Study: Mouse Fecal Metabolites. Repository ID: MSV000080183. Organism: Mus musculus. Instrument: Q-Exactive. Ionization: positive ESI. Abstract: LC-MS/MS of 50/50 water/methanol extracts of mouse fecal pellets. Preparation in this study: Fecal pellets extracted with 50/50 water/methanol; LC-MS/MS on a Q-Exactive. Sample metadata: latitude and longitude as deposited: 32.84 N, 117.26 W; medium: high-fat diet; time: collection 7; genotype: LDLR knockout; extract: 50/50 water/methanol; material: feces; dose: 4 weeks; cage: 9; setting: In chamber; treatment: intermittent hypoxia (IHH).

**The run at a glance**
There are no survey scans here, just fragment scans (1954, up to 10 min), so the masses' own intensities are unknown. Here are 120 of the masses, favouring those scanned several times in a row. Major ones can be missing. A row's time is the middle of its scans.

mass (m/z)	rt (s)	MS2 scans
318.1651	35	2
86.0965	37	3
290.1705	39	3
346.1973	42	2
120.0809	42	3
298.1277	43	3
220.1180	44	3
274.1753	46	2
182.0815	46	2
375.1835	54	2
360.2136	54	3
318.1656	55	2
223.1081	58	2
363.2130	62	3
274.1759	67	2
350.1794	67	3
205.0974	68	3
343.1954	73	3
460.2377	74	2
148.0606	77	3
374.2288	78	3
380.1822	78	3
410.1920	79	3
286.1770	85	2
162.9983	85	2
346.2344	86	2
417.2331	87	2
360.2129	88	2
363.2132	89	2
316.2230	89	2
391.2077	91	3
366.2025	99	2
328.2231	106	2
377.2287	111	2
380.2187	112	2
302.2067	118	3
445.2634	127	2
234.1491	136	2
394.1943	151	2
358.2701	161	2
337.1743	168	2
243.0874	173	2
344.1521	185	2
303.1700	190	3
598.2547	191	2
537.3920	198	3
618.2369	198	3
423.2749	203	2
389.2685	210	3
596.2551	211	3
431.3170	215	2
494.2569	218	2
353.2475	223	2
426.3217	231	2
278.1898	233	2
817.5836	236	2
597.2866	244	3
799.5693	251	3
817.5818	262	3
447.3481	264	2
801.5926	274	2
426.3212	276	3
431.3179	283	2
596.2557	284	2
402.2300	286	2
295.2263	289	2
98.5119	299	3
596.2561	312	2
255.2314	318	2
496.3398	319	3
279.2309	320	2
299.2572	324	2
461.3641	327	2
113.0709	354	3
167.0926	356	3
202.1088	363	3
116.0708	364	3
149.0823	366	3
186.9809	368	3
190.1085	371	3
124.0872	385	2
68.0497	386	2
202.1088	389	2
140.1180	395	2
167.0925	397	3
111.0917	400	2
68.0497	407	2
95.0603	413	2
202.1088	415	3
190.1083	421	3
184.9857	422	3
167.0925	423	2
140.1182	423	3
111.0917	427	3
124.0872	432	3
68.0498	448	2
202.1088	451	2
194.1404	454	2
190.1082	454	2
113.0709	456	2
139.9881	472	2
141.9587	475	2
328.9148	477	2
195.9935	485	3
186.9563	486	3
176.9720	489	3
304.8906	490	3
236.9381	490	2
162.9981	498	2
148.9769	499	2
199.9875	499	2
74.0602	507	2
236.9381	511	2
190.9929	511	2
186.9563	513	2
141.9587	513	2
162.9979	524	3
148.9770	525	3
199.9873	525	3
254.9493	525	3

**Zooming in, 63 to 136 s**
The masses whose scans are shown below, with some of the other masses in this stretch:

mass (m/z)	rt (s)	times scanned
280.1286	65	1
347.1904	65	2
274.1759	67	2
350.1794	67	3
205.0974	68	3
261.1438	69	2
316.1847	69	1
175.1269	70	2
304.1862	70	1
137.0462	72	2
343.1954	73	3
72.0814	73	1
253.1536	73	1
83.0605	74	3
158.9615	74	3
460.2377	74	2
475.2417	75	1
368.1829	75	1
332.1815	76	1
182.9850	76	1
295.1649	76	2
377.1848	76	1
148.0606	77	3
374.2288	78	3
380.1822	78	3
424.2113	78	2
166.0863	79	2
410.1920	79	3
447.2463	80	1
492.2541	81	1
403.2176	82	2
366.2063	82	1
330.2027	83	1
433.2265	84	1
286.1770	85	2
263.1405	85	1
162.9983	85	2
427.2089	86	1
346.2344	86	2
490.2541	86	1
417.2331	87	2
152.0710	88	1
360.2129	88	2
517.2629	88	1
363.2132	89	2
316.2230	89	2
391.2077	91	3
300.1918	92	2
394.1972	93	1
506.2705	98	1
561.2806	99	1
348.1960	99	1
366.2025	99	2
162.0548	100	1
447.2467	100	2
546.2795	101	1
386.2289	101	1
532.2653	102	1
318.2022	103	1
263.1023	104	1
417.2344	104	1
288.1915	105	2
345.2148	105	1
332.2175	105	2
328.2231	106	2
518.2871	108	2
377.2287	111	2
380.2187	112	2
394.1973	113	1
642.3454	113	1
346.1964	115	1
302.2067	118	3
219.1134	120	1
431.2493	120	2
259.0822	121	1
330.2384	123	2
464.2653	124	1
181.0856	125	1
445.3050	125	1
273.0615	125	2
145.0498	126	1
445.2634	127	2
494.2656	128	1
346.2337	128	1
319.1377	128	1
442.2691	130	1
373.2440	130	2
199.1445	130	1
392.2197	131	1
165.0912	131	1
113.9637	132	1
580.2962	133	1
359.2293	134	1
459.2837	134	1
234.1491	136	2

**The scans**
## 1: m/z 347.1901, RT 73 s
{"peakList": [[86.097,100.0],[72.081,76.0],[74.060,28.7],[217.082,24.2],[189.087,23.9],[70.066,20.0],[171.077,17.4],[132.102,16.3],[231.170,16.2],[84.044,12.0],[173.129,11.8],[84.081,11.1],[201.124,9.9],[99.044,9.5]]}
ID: C14H27N4O6+; most likely C14H26N4O6 as [M+H]+. No structure assigned.
Assigned peaks:
  231.170 C11H23N2O3+
  217.082 C8H13N2O5+
  201.124 C9H17N2O3+
  189.087 C7H13N2O4+
  173.129 C8H17N2O2+
  171.077 C7H11N2O3+
  132.102 C6H14NO2+
  99.044 C5H7O2+
  86.097 C5H12N+
  84.081 C5H10N+
  84.044 C4H6NO+
  74.060 C3H8NO+
  72.081 C4H10N+
  70.066 C4H8N+

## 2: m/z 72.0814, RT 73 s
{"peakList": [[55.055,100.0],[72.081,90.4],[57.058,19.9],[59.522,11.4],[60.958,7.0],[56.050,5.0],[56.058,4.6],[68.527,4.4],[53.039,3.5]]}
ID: C4H10N+; most likely C4H9N as [M+H]+. No structure assigned.
Assigned peaks:
  72.081 C4H10N+ (precursor)
  56.050 C3H6N+
  55.055 C4H7+

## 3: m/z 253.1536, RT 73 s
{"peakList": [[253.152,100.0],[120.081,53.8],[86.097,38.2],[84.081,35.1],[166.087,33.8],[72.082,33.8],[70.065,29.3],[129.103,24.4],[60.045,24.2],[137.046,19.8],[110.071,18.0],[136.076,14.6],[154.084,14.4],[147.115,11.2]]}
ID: Tentative composition C11H22N2NaO3+. Class: Carboxylic acids and derivatives.
Assigned peaks:
  253.152 C11H22N2NaO3+ (precursor)
  166.087 C9H12NO2+
  154.084 C6H13NNaO2+
  136.076 C8H10NO+
  129.103 C6H13N2O+
  120.081 C8H10N+
  86.097 C5H12N+
  84.081 C5H10N+
  72.082 C4H10N+
  70.065 C4H8N+
  60.045 C2H6NO+

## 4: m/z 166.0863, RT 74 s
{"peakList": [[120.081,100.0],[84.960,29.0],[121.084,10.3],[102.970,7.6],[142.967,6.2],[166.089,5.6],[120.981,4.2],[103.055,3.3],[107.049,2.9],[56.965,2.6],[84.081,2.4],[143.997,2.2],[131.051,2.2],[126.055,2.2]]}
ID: Likely Phenylalanine, NC(Cc1ccccc1)C(=O)O (C9H11NO2, [M+H]+).
Assigned peaks:
  120.081 C8H10N+ phenylalanine immonium
Possible structures for C9H11NO2 [M+H]+ (probability):
  Phenylalanine, NC(Cc1ccccc1)C(=O)O 82%
  not listed 18%

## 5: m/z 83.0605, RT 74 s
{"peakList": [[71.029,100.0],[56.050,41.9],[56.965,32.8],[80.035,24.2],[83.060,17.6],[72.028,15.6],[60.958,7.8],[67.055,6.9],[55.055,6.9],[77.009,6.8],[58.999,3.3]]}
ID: Tentative composition C4H7N2+. This spectrum alone may not be enough to confirm it. Some main peaks are unassigned, so the spectrum may be mixed.

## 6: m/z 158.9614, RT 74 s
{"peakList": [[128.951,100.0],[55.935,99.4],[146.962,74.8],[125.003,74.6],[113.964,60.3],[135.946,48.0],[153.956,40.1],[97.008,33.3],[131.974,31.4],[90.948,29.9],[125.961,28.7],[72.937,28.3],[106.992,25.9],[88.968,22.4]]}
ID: Likely salt cluster ion.

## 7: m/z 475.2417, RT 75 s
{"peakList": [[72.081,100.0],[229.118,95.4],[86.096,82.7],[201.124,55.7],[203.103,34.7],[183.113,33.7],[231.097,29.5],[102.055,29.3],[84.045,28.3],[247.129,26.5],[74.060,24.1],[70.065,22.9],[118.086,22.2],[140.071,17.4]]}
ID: C20H35N4O9+; most likely C20H34N4O9 as [M+H]+. No structure assigned. A better scan would help confirm this.
Assigned peaks:
  247.129 C10H19N2O5+
  231.097 C9H15N2O5+
  229.118 C10H17N2O4+
  203.103 C8H15N2O4+
  201.124 C9H17N2O3+
  183.113 C9H15N2O2+
  140.071 C7H10NO2+
  118.086 C5H12NO2+
  102.055 C4H8NO2+
  86.096 C5H12N+
  84.045 C4H6NO+
  74.060 C3H8NO+
  72.081 C4H10N+
  70.065 C4H8N+

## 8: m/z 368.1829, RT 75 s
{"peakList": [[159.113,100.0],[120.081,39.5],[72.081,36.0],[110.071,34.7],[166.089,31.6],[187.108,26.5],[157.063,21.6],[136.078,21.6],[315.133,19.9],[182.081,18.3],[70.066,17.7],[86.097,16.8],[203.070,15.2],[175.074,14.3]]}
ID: [M+H]+ of C17H25N3O6; a weak lead is Ser-Val-Tyr, CC(C)C(NC(=O)C(N)CO)C(=O)NC(Cc1ccc(O)cc1)C(=O)O or something close to it.
Assigned peaks:
  315.133 C17H19N2O4+
  203.070 C12H11O3+
  187.108 C8H15N2O3+
  182.081 C9H12NO3+
  175.074 C9H9N3O+•
  159.113 C7H15N2O2+
  157.063 C9H7N3+•
  120.081 C8H10N+
  110.071 C5H8N3+
  86.097 C5H12N+
  72.081 C4H10N+
  70.066 C4H8N+
Possible structures for C17H25N3O6 [M+H]+ (probability):
  Ser-Val-Tyr, CC(C)C(NC(=O)C(N)CO)C(=O)NC(Cc1ccc(O)cc1)C(=O)O 28%
  Val-Ser-Tyr, CC(C)C(N)C(=O)NC(CO)C(=O)NC(Cc1ccc(O)cc1)C(=O)O 5%
  not listed 67%

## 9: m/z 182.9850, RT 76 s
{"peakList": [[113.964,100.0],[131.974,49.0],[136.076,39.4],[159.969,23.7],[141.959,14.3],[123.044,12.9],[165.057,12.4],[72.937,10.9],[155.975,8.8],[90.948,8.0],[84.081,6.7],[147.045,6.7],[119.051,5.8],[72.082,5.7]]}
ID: Likely iron adduct ion: FeC5H7N2O2+.

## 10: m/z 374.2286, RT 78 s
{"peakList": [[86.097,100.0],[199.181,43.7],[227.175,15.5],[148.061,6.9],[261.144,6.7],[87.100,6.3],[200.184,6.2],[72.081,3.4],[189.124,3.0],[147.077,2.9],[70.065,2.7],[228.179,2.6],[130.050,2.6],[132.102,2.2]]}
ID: C17H32N3O6+; most likely C17H31N3O6 as [M+H]+. No structure assigned.
Assigned peaks:
  261.144 C11H21N2O5+
  227.175 C12H23N2O2+
  199.181 C11H23N2O+
  148.061 C5H10NO4+
  86.097 C5H12N+
Possible structures for C17H31N3O6 [M+H]+ (probability):
  Leu-Leu-Glu, CC(C)CC(N)C(=O)NC(CC(C)C)C(=O)NC(CCC(=O)O)C(=O)O 11%
  Ile-Leu-Glu, CCC(C)C(N)C(=O)NC(CC(C)C)C(=O)NC(CCC(=O)O)C(=O)O 6%
  Ile-Ile-Glu, CCC(C)C(N)C(=O)NC(C(=O)NC(CCC(=O)O)C(=O)O)C(C)CC 4%
  not listed 79%

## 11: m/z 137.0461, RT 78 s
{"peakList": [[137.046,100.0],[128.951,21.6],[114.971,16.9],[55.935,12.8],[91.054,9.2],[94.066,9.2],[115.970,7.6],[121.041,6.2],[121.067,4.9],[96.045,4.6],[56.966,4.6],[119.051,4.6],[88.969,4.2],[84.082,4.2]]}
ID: C5H5N4O+; most likely C5H4N4O as [M+H]+. No structure assigned.

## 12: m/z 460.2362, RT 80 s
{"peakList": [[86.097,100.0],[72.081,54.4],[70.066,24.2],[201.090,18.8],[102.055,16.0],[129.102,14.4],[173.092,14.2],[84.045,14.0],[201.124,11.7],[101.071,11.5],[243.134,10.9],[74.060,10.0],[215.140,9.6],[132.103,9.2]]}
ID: C19H34N5O8+; most likely C19H33N5O8 as [M+H]+. No structure assigned.
Assigned peaks:
  243.134 C11H19N2O4+
  215.140 C10H19N2O3+
  201.124 C9H17N2O3+
  201.090 C13H13O2+
  173.092 C7H13N2O3+
  129.102 C6H13N2O+
  102.055 C4H8NO2+
  101.071 C4H9N2O+
  86.097 C5H12N+
  84.045 C4H6NO+
  74.060 C3H8NO+
  72.081 C4H10N+
  70.066 C4H8N+

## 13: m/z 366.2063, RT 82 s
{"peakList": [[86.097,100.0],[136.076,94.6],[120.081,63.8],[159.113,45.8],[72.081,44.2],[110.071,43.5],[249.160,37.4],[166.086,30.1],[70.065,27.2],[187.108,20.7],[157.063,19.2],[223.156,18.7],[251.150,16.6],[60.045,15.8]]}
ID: Small ions: 120.081 C8H10N+, 86.097 C5H12N+, 72.081 C4H10N+, 70.065 C4H8N+, 60.045 C2H6NO+.

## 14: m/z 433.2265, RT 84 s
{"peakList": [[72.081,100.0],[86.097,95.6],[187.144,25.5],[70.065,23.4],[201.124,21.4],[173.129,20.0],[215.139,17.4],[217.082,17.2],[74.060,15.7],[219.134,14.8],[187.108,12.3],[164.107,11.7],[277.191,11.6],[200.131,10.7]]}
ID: C18H33N4O8+; most likely C18H32N4O8 as [M+H]+. No structure assigned. Class: Polypeptides.
Assigned peaks:
  277.191 C16H25N2O2+
  219.134 C9H19N2O4+
  217.082 C8H13N2O5+
  215.139 C10H19N2O3+
  201.124 C9H17N2O3+
  200.131 C13H16N2+•
  187.144 C9H19N2O2+
  187.108 C8H15N2O3+
  173.129 C8H17N2O2+
  164.107 C10H14NO+
  86.097 C5H12N+
  74.060 C3H8NO+
  72.081 C4H10N+
  70.065 C4H8N+

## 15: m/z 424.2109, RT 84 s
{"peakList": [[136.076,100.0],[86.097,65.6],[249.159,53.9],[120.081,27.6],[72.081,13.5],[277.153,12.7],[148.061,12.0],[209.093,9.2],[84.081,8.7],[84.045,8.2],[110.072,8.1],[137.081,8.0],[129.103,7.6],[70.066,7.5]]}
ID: [M+H]+ of C20H29N3O7; a weak lead is Tyr-Leu-Glu, CC(C)CC(NC(=O)C(N)Cc1ccc(O)cc1)C(=O)NC(CCC(=O)O)C(=O)O or something close to it. Class: Polypeptides.
Assigned peaks:
  277.153 C15H21N2O3+
  249.159 C14H21N2O2+
  209.093 C10H13N2O3+
  148.061 C5H10NO4+
  136.076 C8H10NO+
  129.103 C6H13N2O+
  120.081 C8H10N+
  110.072 C5H8N3+
  86.097 C5H12N+
  84.081 C5H10N+
  84.045 C4H6NO+
  72.081 C4H10N+
  70.066 C4H8N+
Possible structures for C20H29N3O7 [M+H]+ (probability):
  Tyr-Leu-Glu, CC(C)CC(NC(=O)C(N)Cc1ccc(O)cc1)C(=O)NC(CCC(=O)O)C(=O)O 10%
  Leu-Tyr-Glu, CC(C)CC(N)C(=O)NC(Cc1ccc(O)cc1)C(=O)NC(CCC(=O)O)C(=O)O 4%
  Tyr-Ile-Glu, CCC(C)C(NC(=O)C(N)Cc1ccc(O)cc1)C(=O)NC(CCC(=O)O)C(=O)O 4%
  not listed 82%

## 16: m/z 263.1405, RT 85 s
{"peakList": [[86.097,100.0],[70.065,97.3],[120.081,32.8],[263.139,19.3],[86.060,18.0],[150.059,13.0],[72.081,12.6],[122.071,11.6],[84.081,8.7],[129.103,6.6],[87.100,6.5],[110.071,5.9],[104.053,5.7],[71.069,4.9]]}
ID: [M+H]+ of C14H18N2O3; a weak lead is Prolylyphenylalanine, O=C(O)C(Cc1ccccc1)NC(=O)C1CCCN1 or something close to it. Class: Carboxylic acids and derivatives.
Assigned peaks:
  263.139 C14H19N2O3+ (precursor)
  129.103 C6H13N2O+
  120.081 C8H10N+
  86.097 C5H12N+
  86.060 C4H8NO+
  84.081 C5H10N+
  72.081 C4H10N+
  70.065 C4H8N+

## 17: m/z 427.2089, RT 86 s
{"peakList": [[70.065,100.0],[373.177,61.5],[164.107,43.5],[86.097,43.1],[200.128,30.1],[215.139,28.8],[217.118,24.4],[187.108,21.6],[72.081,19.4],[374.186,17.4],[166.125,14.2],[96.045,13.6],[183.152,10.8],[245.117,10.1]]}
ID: Mass differences fit 3 H2O to 373.177. Small ions: 86.097 C5H12N+, 72.081 C4H10N+, 70.065 C4H8N+.

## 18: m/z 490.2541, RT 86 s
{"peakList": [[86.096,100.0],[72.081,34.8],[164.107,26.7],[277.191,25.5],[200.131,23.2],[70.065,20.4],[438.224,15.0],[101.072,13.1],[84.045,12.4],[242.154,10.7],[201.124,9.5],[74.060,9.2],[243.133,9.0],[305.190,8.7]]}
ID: Tentative composition C20H36N5O9+.
Assigned peaks:
  277.191 C16H25N2O2+
  243.133 C11H19N2O4+
  242.154 C16H20NO+
  201.124 C9H17N2O3+
  200.131 C13H16N2+•
  164.107 C10H14NO+
  101.072 C4H9N2O+
  86.096 C5H12N+
  84.045 C4H6NO+
  74.060 C3H8NO+
  72.081 C4H10N+
  70.065 C4H8N+

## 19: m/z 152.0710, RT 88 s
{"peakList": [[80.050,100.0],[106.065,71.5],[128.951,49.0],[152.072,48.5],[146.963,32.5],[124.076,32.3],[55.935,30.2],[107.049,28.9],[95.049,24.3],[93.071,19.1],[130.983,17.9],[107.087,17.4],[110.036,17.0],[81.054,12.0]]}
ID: C8H10NO2+; most likely C8H9NO2 as [M+H]+. No structure assigned.
Assigned peaks:
  152.072 C8H10NO2+ (precursor)
  124.076 C7H10NO+
  110.036 C6H6O2+•
  107.049 C7H7O+
  106.065 C7H8N+
  95.049 C6H7O+
  93.071 C7H9+
  80.050 C5H6N+

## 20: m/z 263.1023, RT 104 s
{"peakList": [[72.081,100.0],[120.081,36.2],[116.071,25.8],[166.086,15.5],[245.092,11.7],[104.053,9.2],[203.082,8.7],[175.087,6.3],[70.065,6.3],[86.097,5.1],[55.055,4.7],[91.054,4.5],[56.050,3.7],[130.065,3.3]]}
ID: Tentative composition C13H15N2O4+. This spectrum alone may not be enough to confirm it.
Assigned peaks:
  245.092 C13H13N2O3+
  203.082 C11H11N2O2+
  175.087 C10H11N2O+
  166.086 C9H12NO2+
  120.081 C8H10N+
  116.071 C5H10NO2+
  91.054 C7H7+
  72.081 C4H10N+
  70.065 C4H8N+
  55.055 C4H7+

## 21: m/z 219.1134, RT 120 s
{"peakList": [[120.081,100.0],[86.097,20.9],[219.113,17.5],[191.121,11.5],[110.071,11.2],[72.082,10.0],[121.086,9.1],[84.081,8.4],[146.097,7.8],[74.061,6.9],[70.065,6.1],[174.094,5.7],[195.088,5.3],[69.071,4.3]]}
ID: C12H15N2O2+; most likely C12H14N2O2 as [M+H]+. No structure assigned. Class: Carboxylic acids and derivatives.
Assigned peaks:
  219.113 C12H15N2O2+ (precursor)
  146.097 C10H12N+
  120.081 C8H10N+
  84.081 C5H10N+
  74.061 C3H8NO+
  72.082 C4H10N+
  70.065 C4H8N+
  69.071 C5H9+
Possible structures for C12H14N2O2 [M+H]+ (probability):
  Cyclo(L-Phe-Ala), CC1NC(=O)C(Cc2ccccc2)NC1=O 28%
  CC(N)C1=NC(Cc2ccccc2)C(=O)O1 (in silico) 4%
  CC1N=C(C(N)Cc2ccccc2)OC1=O (in silico) 3%
  not listed 65%

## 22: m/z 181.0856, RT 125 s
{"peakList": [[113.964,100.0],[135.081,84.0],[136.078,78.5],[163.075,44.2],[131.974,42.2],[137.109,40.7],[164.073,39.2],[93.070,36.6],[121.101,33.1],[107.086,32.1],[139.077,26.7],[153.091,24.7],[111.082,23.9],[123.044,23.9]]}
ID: Mass differences fit H2O to 163.075, CO to 153.091, CH2O2 to 135.081, C2H2O3 to 107.086. Small ions: 121.101 C9H13+, 107.086 C8H11+, 93.070 C7H9+.

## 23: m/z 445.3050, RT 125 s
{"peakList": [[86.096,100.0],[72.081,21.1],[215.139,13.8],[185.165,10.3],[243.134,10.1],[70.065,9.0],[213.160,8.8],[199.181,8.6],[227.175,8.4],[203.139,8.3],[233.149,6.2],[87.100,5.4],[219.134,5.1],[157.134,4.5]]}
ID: Tentative composition C21H41N4O6+. A better scan would help confirm this.
Assigned peaks:
  243.134 C11H19N2O4+
  233.149 C10H21N2O4+
  227.175 C12H23N2O2+
  219.134 C9H19N2O4+
  215.139 C10H19N2O3+
  213.160 C11H21N2O2+
  203.139 C9H19N2O3+
  199.181 C11H23N2O+
  185.165 C10H21N2O+
  157.134 C8H17N2O+
  86.096 C5H12N+
  72.081 C4H10N+
  70.065 C4H8N+

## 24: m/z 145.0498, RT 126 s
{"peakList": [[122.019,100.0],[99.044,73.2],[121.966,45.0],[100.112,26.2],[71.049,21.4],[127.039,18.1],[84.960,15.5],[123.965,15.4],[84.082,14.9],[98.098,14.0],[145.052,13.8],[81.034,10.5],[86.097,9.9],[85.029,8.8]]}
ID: Mass differences fit H2O to 127.039, CH2O2 to 99.044, CH2O2 + H2O to 81.034, C2H2O3 to 71.049. Small ions: 85.029 C4H5O2+.

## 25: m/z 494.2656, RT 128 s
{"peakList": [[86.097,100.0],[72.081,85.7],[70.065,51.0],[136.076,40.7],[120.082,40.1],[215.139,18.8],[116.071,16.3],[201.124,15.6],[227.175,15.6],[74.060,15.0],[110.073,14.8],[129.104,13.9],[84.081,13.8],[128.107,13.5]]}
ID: Small ions: 116.071 C5H10NO2+, 86.097 C5H12N+, 84.081 C5H10N+, 74.060 C3H8NO+, 72.081 C4H10N+, 70.065 C4H8N+.

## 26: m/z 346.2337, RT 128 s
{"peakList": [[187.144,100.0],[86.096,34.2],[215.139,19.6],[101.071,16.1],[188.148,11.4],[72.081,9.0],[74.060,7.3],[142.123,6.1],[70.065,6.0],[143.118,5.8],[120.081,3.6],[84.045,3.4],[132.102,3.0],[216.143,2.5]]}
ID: C16H32N3O5+; most likely C16H31N3O5 as [M+H]+. No structure assigned. Class: Polypeptides.
Assigned peaks:
  215.139 C10H19N2O3+
  187.144 C9H19N2O2+
  143.118 C7H15N2O+
  142.123 C8H16NO+
  101.071 C4H9N2O+
  86.096 C5H12N+
  74.060 C3H8NO+
  72.081 C4H10N+
  70.065 C4H8N+
Possible structures for C16H31N3O5 [M+H]+ (probability):
  Thr-Ile-Ile, CCC(C)C(NC(=O)C(NC(=O)C(N)C(C)O)C(C)CC)C(=O)O 13%
  Thr-Ile-Leu, CCC(C)C(NC(=O)C(N)C(C)O)C(=O)NC(CC(C)C)C(=O)O 7%
  Thr-Leu-Ile, CCC(C)C(NC(=O)C(CC(C)C)NC(=O)C(N)C(C)O)C(=O)O 5%
  not listed 75%

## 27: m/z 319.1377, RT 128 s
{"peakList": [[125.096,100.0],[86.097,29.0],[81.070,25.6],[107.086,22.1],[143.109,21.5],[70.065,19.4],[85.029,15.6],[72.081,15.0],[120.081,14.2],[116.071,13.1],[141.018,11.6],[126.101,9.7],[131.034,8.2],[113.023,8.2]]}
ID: Small ions: 120.081 C8H10N+, 116.071 C5H10NO2+, 113.023 C5H5O3+, 107.086 C8H11+, 86.097 C5H12N+, 85.029 C4H5O2+, 81.070 C6H9+, 72.081 C4H10N+, 70.065 C4H8N+.

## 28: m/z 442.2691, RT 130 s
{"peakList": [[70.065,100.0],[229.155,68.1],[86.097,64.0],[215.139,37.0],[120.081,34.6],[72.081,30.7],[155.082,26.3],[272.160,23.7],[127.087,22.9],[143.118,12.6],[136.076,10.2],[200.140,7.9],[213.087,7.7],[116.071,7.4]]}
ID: Ranked ion formulas (unconfirmed): C25H36N3O4+ 0.68. If right, neutral C25H35N3O4, [M+H]+. Assuming C25H36N3O4+: assigned ions: 272.160 C12H22N3O4+, 229.155 C11H21N2O3+, 215.139 C10H19N2O3+, 213.087 C9H13N2O4+, 200.140 C9H18N3O2+, 155.082 C7H11N2O2+, 143.118 C7H15N2O+, 136.076 C8H10NO+, 127.087 C6H11N2O+, 120.081 C8H10N+, 116.071 C5H10NO2+, 86.097 C5H12N+, 72.081 C4H10N+, 70.065 C4H8N+.

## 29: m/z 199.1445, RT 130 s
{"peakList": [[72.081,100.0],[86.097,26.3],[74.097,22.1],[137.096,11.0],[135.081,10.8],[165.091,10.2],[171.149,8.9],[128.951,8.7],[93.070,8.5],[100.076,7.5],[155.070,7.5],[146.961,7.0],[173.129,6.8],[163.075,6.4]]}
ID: Tentative composition C10H19N2O2+.
Assigned peaks:
  173.129 C8H17N2O2+
  171.149 C9H19N2O+
  137.096 C9H13O+
  135.081 C9H11O+
  100.076 C5H10NO+
  93.070 C7H9+
  86.097 C5H12N+
  74.097 C4H12N+
  72.081 C4H10N+

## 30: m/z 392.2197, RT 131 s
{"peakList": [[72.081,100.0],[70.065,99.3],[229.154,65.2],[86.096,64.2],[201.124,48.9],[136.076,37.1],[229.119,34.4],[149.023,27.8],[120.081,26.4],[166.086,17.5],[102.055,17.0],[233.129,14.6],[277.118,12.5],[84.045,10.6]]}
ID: [M+H]+ of C20H29N3O5; a weak lead is Tyr-Pro-Ile, CCC(C)C(NC(=O)C1CCCN1C(=O)C(N)Cc1ccc(O)cc1)C(=O)O or something close to it.
Assigned peaks:
  277.118 C14H17N2O4+
  233.129 C13H17N2O2+
  229.154 C11H21N2O3+
  229.119 C10H17N2O4+
  201.124 C9H17N2O3+
  166.086 C9H12NO2+
  149.023 C8H5O3+
  136.076 C8H10NO+
  120.081 C8H10N+
  102.055 C4H8NO2+
  86.096 C5H12N+
  84.045 C4H6NO+
  72.081 C4H10N+
  70.065 C4H8N+

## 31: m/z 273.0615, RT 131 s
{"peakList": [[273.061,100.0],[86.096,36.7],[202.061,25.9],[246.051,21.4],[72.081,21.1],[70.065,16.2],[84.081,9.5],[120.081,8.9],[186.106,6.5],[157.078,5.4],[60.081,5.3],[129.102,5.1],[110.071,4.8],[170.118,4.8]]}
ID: C12H9N4O4+; most likely C12H8N4O4 as [M+H]+. No structure assigned.

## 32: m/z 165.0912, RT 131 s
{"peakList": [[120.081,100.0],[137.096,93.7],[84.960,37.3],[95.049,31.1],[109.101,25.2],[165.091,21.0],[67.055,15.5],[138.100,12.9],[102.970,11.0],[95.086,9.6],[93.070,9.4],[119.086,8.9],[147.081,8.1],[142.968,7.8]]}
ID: Mass differences fit CO to 137.096. Small ions: 120.081 C8H10N+, 119.086 C9H11+, 109.101 C8H13+, 95.086 C7H11+, 93.070 C7H9+, 67.055 C5H7+.

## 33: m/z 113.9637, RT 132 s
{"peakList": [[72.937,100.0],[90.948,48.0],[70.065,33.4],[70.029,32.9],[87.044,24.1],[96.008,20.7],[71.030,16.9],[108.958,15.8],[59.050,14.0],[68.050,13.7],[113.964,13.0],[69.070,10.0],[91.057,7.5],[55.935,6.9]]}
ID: Likely iron adduct ion: FeC2H4NO+.

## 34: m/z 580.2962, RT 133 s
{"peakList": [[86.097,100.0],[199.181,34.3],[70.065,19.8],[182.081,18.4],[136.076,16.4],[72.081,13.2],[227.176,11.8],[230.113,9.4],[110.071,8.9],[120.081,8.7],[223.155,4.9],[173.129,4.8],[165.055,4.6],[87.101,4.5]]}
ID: Small ions: 120.081 C8H10N+, 86.097 C5H12N+, 72.081 C4H10N+, 70.065 C4H8N+.

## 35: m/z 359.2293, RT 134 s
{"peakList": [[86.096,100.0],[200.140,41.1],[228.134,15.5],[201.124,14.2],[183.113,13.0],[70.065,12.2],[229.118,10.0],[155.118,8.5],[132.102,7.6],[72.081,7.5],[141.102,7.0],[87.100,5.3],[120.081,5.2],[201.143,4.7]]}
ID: [M+H]+ of C16H30N4O5; a weak lead is Leu-Asn-Ile, CCC(C)C(NC(=O)C(CC(N)=O)NC(=O)C(N)CC(C)C)C(=O)O or something close to it.
Assigned peaks:
  229.118 C10H17N2O4+
  228.134 C10H18N3O3+
  201.124 C9H17N2O3+
  200.140 C9H18N3O2+
  183.113 C9H15N2O2+
  155.118 C8H15N2O+
  141.102 C7H13N2O+
  132.102 C6H14NO2+
  120.081 C8H10N+
  86.096 C5H12N+
  72.081 C4H10N+
  70.065 C4H8N+
Possible structures for C16H30N4O5 [M+H]+ (probability):
  Leu-Asn-Ile, CCC(C)C(NC(=O)C(CC(N)=O)NC(=O)C(N)CC(C)C)C(=O)O 17%
  Ile-Asn-Ile, CCC(C)C(N)C(=O)NC(CC(N)=O)C(=O)NC(C(=O)O)C(C)CC 12%
  Ile-Asn-Leu, CCC(C)C(N)C(=O)NC(CC(N)=O)C(=O)NC(CC(C)C)C(=O)O 7%
  Leu-Asn-Leu, CC(C)CC(N)C(=O)NC(CC(N)=O)C(=O)NC(CC(C)C)C(=O)O 6%
  not listed 58%

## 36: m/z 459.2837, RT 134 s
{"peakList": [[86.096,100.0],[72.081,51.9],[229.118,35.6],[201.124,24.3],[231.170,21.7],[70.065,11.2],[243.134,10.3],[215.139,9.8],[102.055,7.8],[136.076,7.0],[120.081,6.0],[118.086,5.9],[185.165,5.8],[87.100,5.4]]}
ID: Tentative composition C21H39N4O7+.
Assigned peaks:
  243.134 C11H19N2O4+
  231.170 C11H23N2O3+
  229.118 C10H17N2O4+
  215.139 C10H19N2O3+
  201.124 C9H17N2O3+
  185.165 C10H21N2O+
  136.076 C8H10NO+
  120.081 C8H10N+
  118.086 C5H12NO2+
  102.055 C4H8NO2+
  86.096 C5H12N+
  72.081 C4H10N+
  70.065 C4H8N+

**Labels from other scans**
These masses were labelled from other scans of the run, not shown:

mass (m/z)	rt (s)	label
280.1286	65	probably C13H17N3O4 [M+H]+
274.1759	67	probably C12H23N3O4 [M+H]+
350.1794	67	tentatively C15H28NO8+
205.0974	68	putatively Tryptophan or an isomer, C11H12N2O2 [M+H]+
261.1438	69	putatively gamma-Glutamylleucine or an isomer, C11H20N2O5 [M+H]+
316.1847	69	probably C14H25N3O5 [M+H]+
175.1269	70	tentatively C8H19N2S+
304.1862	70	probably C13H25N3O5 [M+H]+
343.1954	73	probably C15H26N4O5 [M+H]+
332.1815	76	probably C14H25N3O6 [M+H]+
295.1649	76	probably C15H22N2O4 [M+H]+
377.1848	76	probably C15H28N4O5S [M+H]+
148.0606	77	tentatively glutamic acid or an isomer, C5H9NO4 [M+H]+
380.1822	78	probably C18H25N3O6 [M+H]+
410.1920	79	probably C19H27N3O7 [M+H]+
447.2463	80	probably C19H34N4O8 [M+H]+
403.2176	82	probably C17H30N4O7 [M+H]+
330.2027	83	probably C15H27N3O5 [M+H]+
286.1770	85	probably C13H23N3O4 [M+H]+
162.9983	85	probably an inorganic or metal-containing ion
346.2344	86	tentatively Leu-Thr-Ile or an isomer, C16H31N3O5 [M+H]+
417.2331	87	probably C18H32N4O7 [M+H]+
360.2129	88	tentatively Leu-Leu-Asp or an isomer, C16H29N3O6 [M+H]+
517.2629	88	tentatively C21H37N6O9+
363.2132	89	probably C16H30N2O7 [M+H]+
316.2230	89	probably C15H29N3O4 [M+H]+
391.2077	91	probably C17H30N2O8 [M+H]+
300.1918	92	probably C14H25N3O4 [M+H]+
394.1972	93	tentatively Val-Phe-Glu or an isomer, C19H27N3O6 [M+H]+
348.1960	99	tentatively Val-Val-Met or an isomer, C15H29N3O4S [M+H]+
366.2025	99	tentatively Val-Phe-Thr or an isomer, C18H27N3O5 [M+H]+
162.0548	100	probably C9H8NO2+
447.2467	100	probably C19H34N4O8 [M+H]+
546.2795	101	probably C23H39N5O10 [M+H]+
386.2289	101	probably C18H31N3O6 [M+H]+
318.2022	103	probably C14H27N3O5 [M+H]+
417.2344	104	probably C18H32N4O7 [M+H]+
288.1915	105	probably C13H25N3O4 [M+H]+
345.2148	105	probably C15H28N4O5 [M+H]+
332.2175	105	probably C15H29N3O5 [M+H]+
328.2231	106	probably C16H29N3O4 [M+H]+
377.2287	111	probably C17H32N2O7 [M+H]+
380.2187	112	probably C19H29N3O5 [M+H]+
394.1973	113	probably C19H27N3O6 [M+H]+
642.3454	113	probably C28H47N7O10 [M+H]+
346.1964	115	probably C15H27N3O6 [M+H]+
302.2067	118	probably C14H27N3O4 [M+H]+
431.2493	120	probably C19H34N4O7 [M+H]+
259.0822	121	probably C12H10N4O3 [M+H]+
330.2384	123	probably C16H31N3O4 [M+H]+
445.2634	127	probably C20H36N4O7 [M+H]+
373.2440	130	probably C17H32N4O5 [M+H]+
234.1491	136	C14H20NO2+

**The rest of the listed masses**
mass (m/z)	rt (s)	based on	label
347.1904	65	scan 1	probably C14H26N4O6 [M+H]+
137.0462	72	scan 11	probably C5H4N4O [M+H]+
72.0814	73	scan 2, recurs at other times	probably C4H9N [M+H]+ (perhaps background, or a peak's tail)
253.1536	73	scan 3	tentatively C11H22N2NaO3+
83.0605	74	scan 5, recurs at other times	tentatively C4H7N2+ (the spectrum may be mixed) (perhaps background, or a peak's tail)
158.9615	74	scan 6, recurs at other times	probably a salt cluster ion (perhaps background, or a peak's tail)
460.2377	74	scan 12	probably C19H33N5O8 [M+H]+
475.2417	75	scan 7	probably C20H34N4O9 [M+H]+
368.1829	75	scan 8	tentatively Ser-Val-Tyr or an isomer, C17H25N3O6 [M+H]+
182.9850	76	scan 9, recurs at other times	probably an iron adduct ion (perhaps background, or a peak's tail)
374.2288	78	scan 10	probably C17H31N3O6 [M+H]+
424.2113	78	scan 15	tentatively Tyr-Leu-Glu or an isomer, C20H29N3O7 [M+H]+
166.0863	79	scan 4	likely Phenylalanine, C9H11NO2 [M+H]+
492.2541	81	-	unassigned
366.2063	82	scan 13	unassigned
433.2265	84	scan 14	probably C18H32N4O8 [M+H]+
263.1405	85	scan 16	tentatively Prolylyphenylalanine or an isomer, C14H18N2O3 [M+H]+
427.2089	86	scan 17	unassigned
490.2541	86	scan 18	tentatively C20H36N5O9+
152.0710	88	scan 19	probably C8H9NO2 [M+H]+
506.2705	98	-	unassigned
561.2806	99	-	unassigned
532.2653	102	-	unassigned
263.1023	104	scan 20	tentatively C13H15N2O4+
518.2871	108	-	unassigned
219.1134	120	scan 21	probably C12H14N2O2 [M+H]+
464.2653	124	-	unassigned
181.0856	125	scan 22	unassigned
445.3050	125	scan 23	tentatively C21H41N4O6+
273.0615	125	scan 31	probably C12H8N4O4 [M+H]+
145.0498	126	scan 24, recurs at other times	unassigned (perhaps background, or a peak's tail)
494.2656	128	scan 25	unassigned
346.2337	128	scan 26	probably C16H31N3O5 [M+H]+
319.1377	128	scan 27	unassigned
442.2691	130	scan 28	unassigned
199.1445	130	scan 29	tentatively C10H19N2O2+
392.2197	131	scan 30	tentatively Tyr-Pro-Ile or an isomer, C20H29N3O5 [M+H]+
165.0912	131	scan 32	unassigned
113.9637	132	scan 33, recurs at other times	probably an iron adduct ion (perhaps background, or a peak's tail)
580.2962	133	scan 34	unassigned
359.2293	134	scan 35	tentatively Leu-Asn-Ile or an isomer, C16H30N4O5 [M+H]+
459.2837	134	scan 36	tentatively C21H39N4O7+